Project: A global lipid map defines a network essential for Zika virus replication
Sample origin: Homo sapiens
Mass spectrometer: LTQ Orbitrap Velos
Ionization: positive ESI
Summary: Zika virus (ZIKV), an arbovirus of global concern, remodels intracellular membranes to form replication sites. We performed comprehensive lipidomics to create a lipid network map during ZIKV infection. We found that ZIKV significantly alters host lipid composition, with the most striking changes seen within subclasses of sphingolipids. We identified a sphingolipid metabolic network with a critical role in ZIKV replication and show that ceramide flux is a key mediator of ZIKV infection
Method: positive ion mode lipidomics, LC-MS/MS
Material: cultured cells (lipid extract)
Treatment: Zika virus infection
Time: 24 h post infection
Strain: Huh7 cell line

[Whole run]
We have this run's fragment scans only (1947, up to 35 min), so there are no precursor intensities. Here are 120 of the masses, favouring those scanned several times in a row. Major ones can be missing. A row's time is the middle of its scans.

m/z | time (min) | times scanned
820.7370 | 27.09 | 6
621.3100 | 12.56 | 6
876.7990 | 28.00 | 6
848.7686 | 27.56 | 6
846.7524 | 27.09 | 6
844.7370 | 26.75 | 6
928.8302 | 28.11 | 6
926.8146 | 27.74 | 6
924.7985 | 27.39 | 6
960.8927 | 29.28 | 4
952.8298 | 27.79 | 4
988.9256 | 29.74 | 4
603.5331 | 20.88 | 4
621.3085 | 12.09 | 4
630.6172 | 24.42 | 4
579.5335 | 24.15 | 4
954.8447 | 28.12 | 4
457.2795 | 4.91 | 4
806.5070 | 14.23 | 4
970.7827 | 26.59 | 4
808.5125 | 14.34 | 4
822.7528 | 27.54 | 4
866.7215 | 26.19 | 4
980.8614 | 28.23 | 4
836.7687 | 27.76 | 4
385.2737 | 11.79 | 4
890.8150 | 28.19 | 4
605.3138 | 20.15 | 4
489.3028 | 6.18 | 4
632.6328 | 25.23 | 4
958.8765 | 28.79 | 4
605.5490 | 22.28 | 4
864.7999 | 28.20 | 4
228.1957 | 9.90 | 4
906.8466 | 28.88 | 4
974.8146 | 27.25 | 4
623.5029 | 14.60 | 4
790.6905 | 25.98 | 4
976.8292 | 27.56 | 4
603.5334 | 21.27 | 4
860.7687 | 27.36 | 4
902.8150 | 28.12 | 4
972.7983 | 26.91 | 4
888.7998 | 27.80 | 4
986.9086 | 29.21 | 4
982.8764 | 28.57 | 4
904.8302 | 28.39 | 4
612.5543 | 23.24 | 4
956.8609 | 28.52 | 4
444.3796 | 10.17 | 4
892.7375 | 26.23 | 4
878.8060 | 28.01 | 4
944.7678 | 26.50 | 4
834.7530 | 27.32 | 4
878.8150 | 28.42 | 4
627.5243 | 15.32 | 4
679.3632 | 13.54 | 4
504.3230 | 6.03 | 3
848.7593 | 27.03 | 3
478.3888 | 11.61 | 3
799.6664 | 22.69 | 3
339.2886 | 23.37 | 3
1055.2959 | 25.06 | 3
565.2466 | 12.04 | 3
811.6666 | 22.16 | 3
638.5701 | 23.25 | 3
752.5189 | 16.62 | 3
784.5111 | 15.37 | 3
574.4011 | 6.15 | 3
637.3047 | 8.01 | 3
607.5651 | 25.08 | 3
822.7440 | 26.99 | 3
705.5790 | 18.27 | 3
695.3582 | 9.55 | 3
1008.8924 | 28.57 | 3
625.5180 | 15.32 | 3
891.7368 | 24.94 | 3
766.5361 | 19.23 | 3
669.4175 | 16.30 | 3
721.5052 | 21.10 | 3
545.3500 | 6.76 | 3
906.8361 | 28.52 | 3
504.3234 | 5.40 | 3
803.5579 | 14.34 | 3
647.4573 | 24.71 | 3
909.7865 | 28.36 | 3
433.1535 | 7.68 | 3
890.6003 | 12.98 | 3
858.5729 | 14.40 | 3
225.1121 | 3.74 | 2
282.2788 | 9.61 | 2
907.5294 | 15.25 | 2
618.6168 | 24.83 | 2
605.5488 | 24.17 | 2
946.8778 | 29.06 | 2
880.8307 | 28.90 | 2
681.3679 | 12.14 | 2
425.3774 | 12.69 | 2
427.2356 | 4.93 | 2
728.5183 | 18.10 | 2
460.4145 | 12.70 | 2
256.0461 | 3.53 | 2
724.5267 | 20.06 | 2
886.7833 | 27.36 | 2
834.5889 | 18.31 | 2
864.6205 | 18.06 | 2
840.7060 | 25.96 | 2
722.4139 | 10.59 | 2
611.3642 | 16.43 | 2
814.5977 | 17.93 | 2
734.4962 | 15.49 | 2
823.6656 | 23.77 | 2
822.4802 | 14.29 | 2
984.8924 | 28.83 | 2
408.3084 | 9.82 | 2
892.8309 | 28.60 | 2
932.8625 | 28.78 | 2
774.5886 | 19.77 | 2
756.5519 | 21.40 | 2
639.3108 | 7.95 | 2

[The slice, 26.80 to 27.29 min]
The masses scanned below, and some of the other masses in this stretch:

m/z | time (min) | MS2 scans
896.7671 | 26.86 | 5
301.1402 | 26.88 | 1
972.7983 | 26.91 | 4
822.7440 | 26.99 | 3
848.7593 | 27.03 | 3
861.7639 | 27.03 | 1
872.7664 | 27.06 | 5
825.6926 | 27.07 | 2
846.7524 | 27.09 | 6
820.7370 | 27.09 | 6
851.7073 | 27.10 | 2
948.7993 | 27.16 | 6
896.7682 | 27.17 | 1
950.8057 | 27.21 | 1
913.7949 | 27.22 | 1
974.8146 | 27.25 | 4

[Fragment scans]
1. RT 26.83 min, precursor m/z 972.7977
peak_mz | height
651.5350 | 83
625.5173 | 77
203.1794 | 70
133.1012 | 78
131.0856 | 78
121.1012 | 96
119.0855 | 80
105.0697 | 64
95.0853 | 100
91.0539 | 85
[M+NH4]+ of TG 60:10, C63H102O6 (rule-based lipid annotation).
Peak assignments:
  651.5350 C43H71O4+
  625.5173 C41H69O4+
  203.1794 C15H23+
  133.1012 C10H13+
  131.0856 C10H11+
  121.1012 C9H13+
  119.0855 C9H11+
  105.0697 C8H9+
  95.0853 C7H11+
  91.0539 C7H7+

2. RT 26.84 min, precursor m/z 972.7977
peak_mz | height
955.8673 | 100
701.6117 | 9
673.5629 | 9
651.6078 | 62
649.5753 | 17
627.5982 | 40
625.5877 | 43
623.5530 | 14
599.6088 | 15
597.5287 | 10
Best ion formula, uncertain: C63H106NO6+.

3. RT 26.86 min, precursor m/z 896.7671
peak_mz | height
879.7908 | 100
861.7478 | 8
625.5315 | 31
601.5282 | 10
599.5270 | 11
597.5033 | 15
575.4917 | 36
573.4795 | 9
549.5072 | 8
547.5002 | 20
Best ion formula, uncertain: C57H102NO6+.

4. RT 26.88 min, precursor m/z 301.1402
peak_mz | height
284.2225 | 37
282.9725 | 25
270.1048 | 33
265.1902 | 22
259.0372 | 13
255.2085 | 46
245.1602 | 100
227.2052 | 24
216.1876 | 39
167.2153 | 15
Best ion formula, uncertain: C16H22NaO4+. This scan alone may not settle the call.

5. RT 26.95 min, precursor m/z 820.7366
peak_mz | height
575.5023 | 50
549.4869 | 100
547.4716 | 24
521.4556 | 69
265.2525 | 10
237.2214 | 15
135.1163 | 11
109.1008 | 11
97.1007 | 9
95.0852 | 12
Lipid: TG 48:2 (C51H94O6, [M+NH4]+).
Peak assignments:
  575.5023 C37H67O4+
  549.4869 C35H65O4+
  547.4716 C35H63O4+
  521.4556 C33H61O4+
  265.2525 C18H33O+
  237.2214 C16H29O+
  135.1163 C10H15+
  109.1008 C8H13+
  97.1007 C7H13+
  95.0852 C7H11+

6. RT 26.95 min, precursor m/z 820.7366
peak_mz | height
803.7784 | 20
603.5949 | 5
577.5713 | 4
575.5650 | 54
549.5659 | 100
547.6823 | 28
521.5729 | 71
Composition C51H98NO6+; not identified further. This scan alone may not settle the call.

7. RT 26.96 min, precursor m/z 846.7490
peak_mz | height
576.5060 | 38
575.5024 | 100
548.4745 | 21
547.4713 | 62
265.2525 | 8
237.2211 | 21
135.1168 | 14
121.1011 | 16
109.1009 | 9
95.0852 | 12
[M+NH4]+ of TG 50:3, C53H96O6 (rule-based lipid annotation).
Peak assignments:
  575.5024 C37H67O4+
  547.4713 C35H63O4+
  265.2525 C18H33O+
  237.2211 C16H29O+
  135.1168 C10H15+
  121.1011 C9H13+
  109.1009 C8H13+
  95.0852 C7H11+

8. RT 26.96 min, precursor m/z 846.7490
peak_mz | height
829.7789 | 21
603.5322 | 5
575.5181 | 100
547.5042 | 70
Best ion formula, uncertain: C53H100NO6+. This scan alone may not settle the call. Much of the strong signal is not assigned to this ion.

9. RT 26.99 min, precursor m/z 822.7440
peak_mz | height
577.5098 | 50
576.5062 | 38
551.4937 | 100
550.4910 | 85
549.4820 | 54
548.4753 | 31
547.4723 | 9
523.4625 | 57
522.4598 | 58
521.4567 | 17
Best ion formula, uncertain: C51H98NO6+. What was isolated is the M+2 isotope of that ion.

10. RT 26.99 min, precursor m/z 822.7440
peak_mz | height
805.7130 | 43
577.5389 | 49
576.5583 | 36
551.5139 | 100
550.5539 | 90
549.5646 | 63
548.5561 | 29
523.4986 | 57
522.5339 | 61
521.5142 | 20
Composition C51H98NO6+; not identified further. What was isolated is the M+2 isotope of that ion.

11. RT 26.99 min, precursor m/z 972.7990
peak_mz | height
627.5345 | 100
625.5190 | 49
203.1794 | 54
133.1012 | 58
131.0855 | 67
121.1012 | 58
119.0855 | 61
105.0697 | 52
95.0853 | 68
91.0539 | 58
triacylglycerol; TG 60:10; C63H102O6; [M+NH4]+. Sum composition; the individual chains are not resolved.
Peak assignments:
  627.5345 C41H71O4+
  625.5190 C41H69O4+
  203.1794 C15H23+
  133.1012 C10H13+
  131.0855 C10H11+
  121.1012 C9H13+
  119.0855 C9H11+
  105.0697 C8H9+
  95.0853 C7H11+
  91.0539 C7H7+

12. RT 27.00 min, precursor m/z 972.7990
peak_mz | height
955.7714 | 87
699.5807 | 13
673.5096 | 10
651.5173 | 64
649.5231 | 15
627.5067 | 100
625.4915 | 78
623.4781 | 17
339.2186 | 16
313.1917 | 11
Best ion formula, uncertain: C63H106NO6+.

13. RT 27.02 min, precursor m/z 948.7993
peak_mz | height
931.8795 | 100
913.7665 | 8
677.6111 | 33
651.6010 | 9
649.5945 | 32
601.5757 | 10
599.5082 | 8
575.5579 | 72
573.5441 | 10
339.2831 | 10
Best ion formula, uncertain: C61H106NO6+.

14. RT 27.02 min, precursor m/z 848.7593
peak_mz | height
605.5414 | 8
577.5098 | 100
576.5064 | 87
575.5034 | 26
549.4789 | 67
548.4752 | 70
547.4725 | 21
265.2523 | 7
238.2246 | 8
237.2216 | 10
Best ion formula, uncertain: C53H100NO6+. What was isolated is the M+2 isotope of that ion.

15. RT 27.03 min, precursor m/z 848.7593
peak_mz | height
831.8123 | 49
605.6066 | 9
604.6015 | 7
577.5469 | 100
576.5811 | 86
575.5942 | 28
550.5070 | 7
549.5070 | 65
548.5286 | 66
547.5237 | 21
Best ion formula, uncertain: C53H100NO6+. What was isolated is the M+2 isotope of that ion.

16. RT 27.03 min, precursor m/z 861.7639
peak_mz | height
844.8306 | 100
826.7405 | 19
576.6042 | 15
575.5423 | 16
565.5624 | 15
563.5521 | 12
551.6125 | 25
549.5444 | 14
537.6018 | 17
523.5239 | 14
Composition C53H101N2O6+; not identified further. This ion alone may not settle the call.

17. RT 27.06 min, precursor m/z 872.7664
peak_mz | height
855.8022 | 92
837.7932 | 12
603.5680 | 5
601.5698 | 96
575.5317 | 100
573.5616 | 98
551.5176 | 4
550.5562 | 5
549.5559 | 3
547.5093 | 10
Best ion formula, uncertain: C55H102NO6+. This scan alone may not settle the call.

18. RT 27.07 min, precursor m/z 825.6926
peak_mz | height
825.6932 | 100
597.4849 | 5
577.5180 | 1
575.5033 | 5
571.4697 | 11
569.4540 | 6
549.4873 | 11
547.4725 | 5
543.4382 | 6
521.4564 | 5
Elutes with scan 5, and the two masses fit one molecule, C51H94O6, as [M+NH4]+ there and [M+Na]+ here. The ion is then C51H94NaO6+.
Peak assignments:
  825.6932 C51H94NaO6+ (precursor)
  597.4849 C37H66NaO4+
  575.5033 C37H67O4+
  569.4540 C35H62NaO4+
  549.4873 C35H65O4+
  547.4725 C35H63O4+
  543.4382 C33H60NaO4+
  521.4564 C33H61O4+

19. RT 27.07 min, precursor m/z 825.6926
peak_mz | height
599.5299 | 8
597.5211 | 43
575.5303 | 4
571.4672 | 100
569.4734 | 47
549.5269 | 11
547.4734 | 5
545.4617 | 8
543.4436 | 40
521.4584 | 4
Elutes with scan 5, and the two masses fit one molecule, C51H94O6, as [M+NH4]+ there and [M+Na]+ here. So this ion is probably C51H94NaO6+.
Peak assignments:
  597.5211 C38H70NaO3+
  571.4672 C35H64NaO4+
  569.4734 C32H66NaO6+
  547.4734 C35H63O4+

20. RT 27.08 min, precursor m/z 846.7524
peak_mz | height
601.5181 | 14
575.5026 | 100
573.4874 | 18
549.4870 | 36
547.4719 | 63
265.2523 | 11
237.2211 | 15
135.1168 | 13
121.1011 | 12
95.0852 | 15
[M+NH4]+ of TG 50:3, C53H96O6 (rule-based lipid annotation).
Peak assignments:
  601.5181 C39H69O4+
  575.5026 C37H67O4+
  573.4874 C37H65O4+
  549.4870 C35H65O4+
  547.4719 C35H63O4+
  265.2523 C18H33O+
  237.2211 C16H29O+
  135.1168 C10H15+
  121.1011 C9H13+
  95.0852 C7H11+

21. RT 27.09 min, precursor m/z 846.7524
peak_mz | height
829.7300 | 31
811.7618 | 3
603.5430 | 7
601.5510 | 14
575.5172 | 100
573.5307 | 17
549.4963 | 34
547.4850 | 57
Best ion formula, uncertain: C53H100NO6+.

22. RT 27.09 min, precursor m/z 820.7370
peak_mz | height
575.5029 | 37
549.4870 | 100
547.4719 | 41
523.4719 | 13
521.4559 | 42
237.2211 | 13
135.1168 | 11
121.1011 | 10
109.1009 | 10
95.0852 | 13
triacylglycerol; TG 48:2; C51H94O6; [M+NH4]+.
Peak assignments:
  575.5029 C37H67O4+
  549.4870 C35H65O4+
  547.4719 C35H63O4+
  523.4719 C33H63O4+
  521.4559 C33H61O4+
  237.2211 C16H29O+
  135.1168 C10H15+
  121.1011 C9H13+
  109.1009 C8H13+
  95.0852 C7H11+

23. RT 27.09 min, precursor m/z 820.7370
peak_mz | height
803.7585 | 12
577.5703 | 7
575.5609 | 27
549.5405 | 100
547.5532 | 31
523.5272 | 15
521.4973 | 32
Composition C51H98NO6+; not identified further. This scan alone may not settle the call.

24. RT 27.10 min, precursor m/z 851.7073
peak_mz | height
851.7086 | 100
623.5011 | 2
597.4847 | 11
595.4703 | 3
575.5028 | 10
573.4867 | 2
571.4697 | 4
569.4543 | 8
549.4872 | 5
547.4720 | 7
Elutes with scan 7, and the two masses fit one molecule, C53H96O6, as [M+NH4]+ there and [M+Na]+ here. That would make the ion C53H96NaO6+.
Peak assignments:
  851.7086 C53H96NaO6+ (precursor)
  623.5011 C39H68NaO4+
  597.4847 C37H66NaO4+
  595.4703 C37H64NaO4+
  575.5028 C37H67O4+
  549.4872 C35H65O4+
  547.4720 C35H63O4+

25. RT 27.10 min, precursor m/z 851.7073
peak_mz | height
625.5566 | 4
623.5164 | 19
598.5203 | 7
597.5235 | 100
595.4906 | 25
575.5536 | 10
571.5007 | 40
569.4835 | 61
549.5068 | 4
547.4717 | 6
Elutes with scan 7, and together they fit one molecule, C53H96O6, as [M+NH4]+ there and [M+Na]+ here. So this ion is probably C53H96NaO6+.
Peak assignments:
  625.5566 C42H73O3+
  597.5235 C40H69O3+
  547.4717 C35H63O4+

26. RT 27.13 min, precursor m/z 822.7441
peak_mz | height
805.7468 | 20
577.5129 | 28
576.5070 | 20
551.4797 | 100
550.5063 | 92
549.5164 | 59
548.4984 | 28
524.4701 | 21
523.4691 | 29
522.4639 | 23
Best ion formula, uncertain: C51H98NO6+. What was isolated is the M+2 isotope of that ion.

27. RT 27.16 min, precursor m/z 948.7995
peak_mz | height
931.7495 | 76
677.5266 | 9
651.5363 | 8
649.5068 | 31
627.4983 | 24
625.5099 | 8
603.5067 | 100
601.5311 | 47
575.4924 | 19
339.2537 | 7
Best ion formula, uncertain: C61H106NO6+.

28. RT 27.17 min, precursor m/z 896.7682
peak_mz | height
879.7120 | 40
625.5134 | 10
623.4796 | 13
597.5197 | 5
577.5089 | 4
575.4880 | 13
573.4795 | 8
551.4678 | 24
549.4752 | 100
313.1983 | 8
Composition C57H102NO6+; not identified further.
Peak assignments:
  551.4678 C34H63O5+
  549.4752 C34H63NO4+•

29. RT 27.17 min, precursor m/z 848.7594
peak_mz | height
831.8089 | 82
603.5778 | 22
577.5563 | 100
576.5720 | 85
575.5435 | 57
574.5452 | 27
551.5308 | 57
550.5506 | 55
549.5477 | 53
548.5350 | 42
Composition C53H100NO6+; not identified further. What was isolated is the M+2 isotope of that ion.

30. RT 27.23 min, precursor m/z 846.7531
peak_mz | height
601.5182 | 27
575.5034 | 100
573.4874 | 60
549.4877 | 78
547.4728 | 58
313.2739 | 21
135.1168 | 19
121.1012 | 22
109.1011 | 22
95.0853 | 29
Level 3: TG 50:3 | C53H96O6 | [M+NH4]+.
Peak assignments:
  601.5182 C39H69O4+
  575.5034 C37H67O4+
  573.4874 C37H65O4+
  549.4877 C35H65O4+
  547.4728 C35H63O4+
  313.2739 C19H37O3+
  135.1168 C10H15+
  121.1012 C9H13+
  109.1011 C8H13+
  95.0853 C7H11+

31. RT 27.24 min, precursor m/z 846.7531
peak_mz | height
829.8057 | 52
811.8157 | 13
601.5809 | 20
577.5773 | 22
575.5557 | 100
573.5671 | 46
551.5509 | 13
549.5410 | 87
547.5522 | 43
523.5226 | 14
Best ion formula, uncertain: C53H100NO6+. This scan alone may not settle the call.

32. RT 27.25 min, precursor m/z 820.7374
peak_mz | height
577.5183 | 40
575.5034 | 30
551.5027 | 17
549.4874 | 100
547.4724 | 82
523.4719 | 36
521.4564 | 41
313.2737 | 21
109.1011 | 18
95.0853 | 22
Level 3: TG 48:2 | C51H94O6 | [M+NH4]+.
Peak assignments:
  577.5183 C37H69O4+
  575.5034 C37H67O4+
  551.5027 C35H67O4+
  549.4874 C35H65O4+
  547.4724 C35H63O4+
  523.4719 C33H63O4+
  521.4564 C33H61O4+
  313.2737 C19H37O3+
  109.1011 C8H13+
  95.0853 C7H11+

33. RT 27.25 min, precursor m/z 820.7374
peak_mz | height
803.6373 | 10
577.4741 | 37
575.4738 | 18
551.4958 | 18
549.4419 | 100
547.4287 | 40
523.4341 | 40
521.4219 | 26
Best ion formula, uncertain: C51H98NO6+. This scan alone may not settle the call.

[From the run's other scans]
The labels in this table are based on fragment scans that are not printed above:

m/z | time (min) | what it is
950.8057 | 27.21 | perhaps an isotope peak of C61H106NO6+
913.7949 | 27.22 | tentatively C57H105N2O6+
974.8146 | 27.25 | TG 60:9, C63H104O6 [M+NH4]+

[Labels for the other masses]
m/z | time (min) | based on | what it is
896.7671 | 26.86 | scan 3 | tentatively C57H102NO6+
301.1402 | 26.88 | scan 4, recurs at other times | tentatively C16H22NaO4+ (perhaps background, or a peak's tail)
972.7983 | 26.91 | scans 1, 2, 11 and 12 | TG 60:10, C63H102O6 [M+NH4]+
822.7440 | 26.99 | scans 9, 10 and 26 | perhaps an isotope peak of C51H98NO6+
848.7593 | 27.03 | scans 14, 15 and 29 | perhaps an isotope peak of C53H100NO6+
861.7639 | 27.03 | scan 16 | probably C53H101N2O6+
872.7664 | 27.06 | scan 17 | tentatively C55H102NO6+
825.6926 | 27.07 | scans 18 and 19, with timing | probably [M+Na]+ of the molecule that gives 820.7370 (TG 48:2)
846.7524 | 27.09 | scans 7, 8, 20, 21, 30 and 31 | TG 50:3, C53H96O6 [M+NH4]+
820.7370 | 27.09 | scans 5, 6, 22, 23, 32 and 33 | TG 48:2, C51H94O6 [M+NH4]+
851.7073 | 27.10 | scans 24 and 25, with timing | probably [M+Na]+ of the molecule that gives 846.7524 (TG 50:3)
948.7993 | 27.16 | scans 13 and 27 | tentatively C61H106NO6+
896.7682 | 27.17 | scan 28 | C57H102NO6+

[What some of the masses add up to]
- At 27.09 min, 2 masses probably come from one molecule, TG 50:3 (C53H96O6): 846.7524 [M+NH4]+ and 851.7073 [M+Na]+.
- At 27.09 min, 2 masses probably come from one molecule, TG 48:2 (C51H94O6): 820.7370 [M+NH4]+ and 825.6926 [M+Na]+.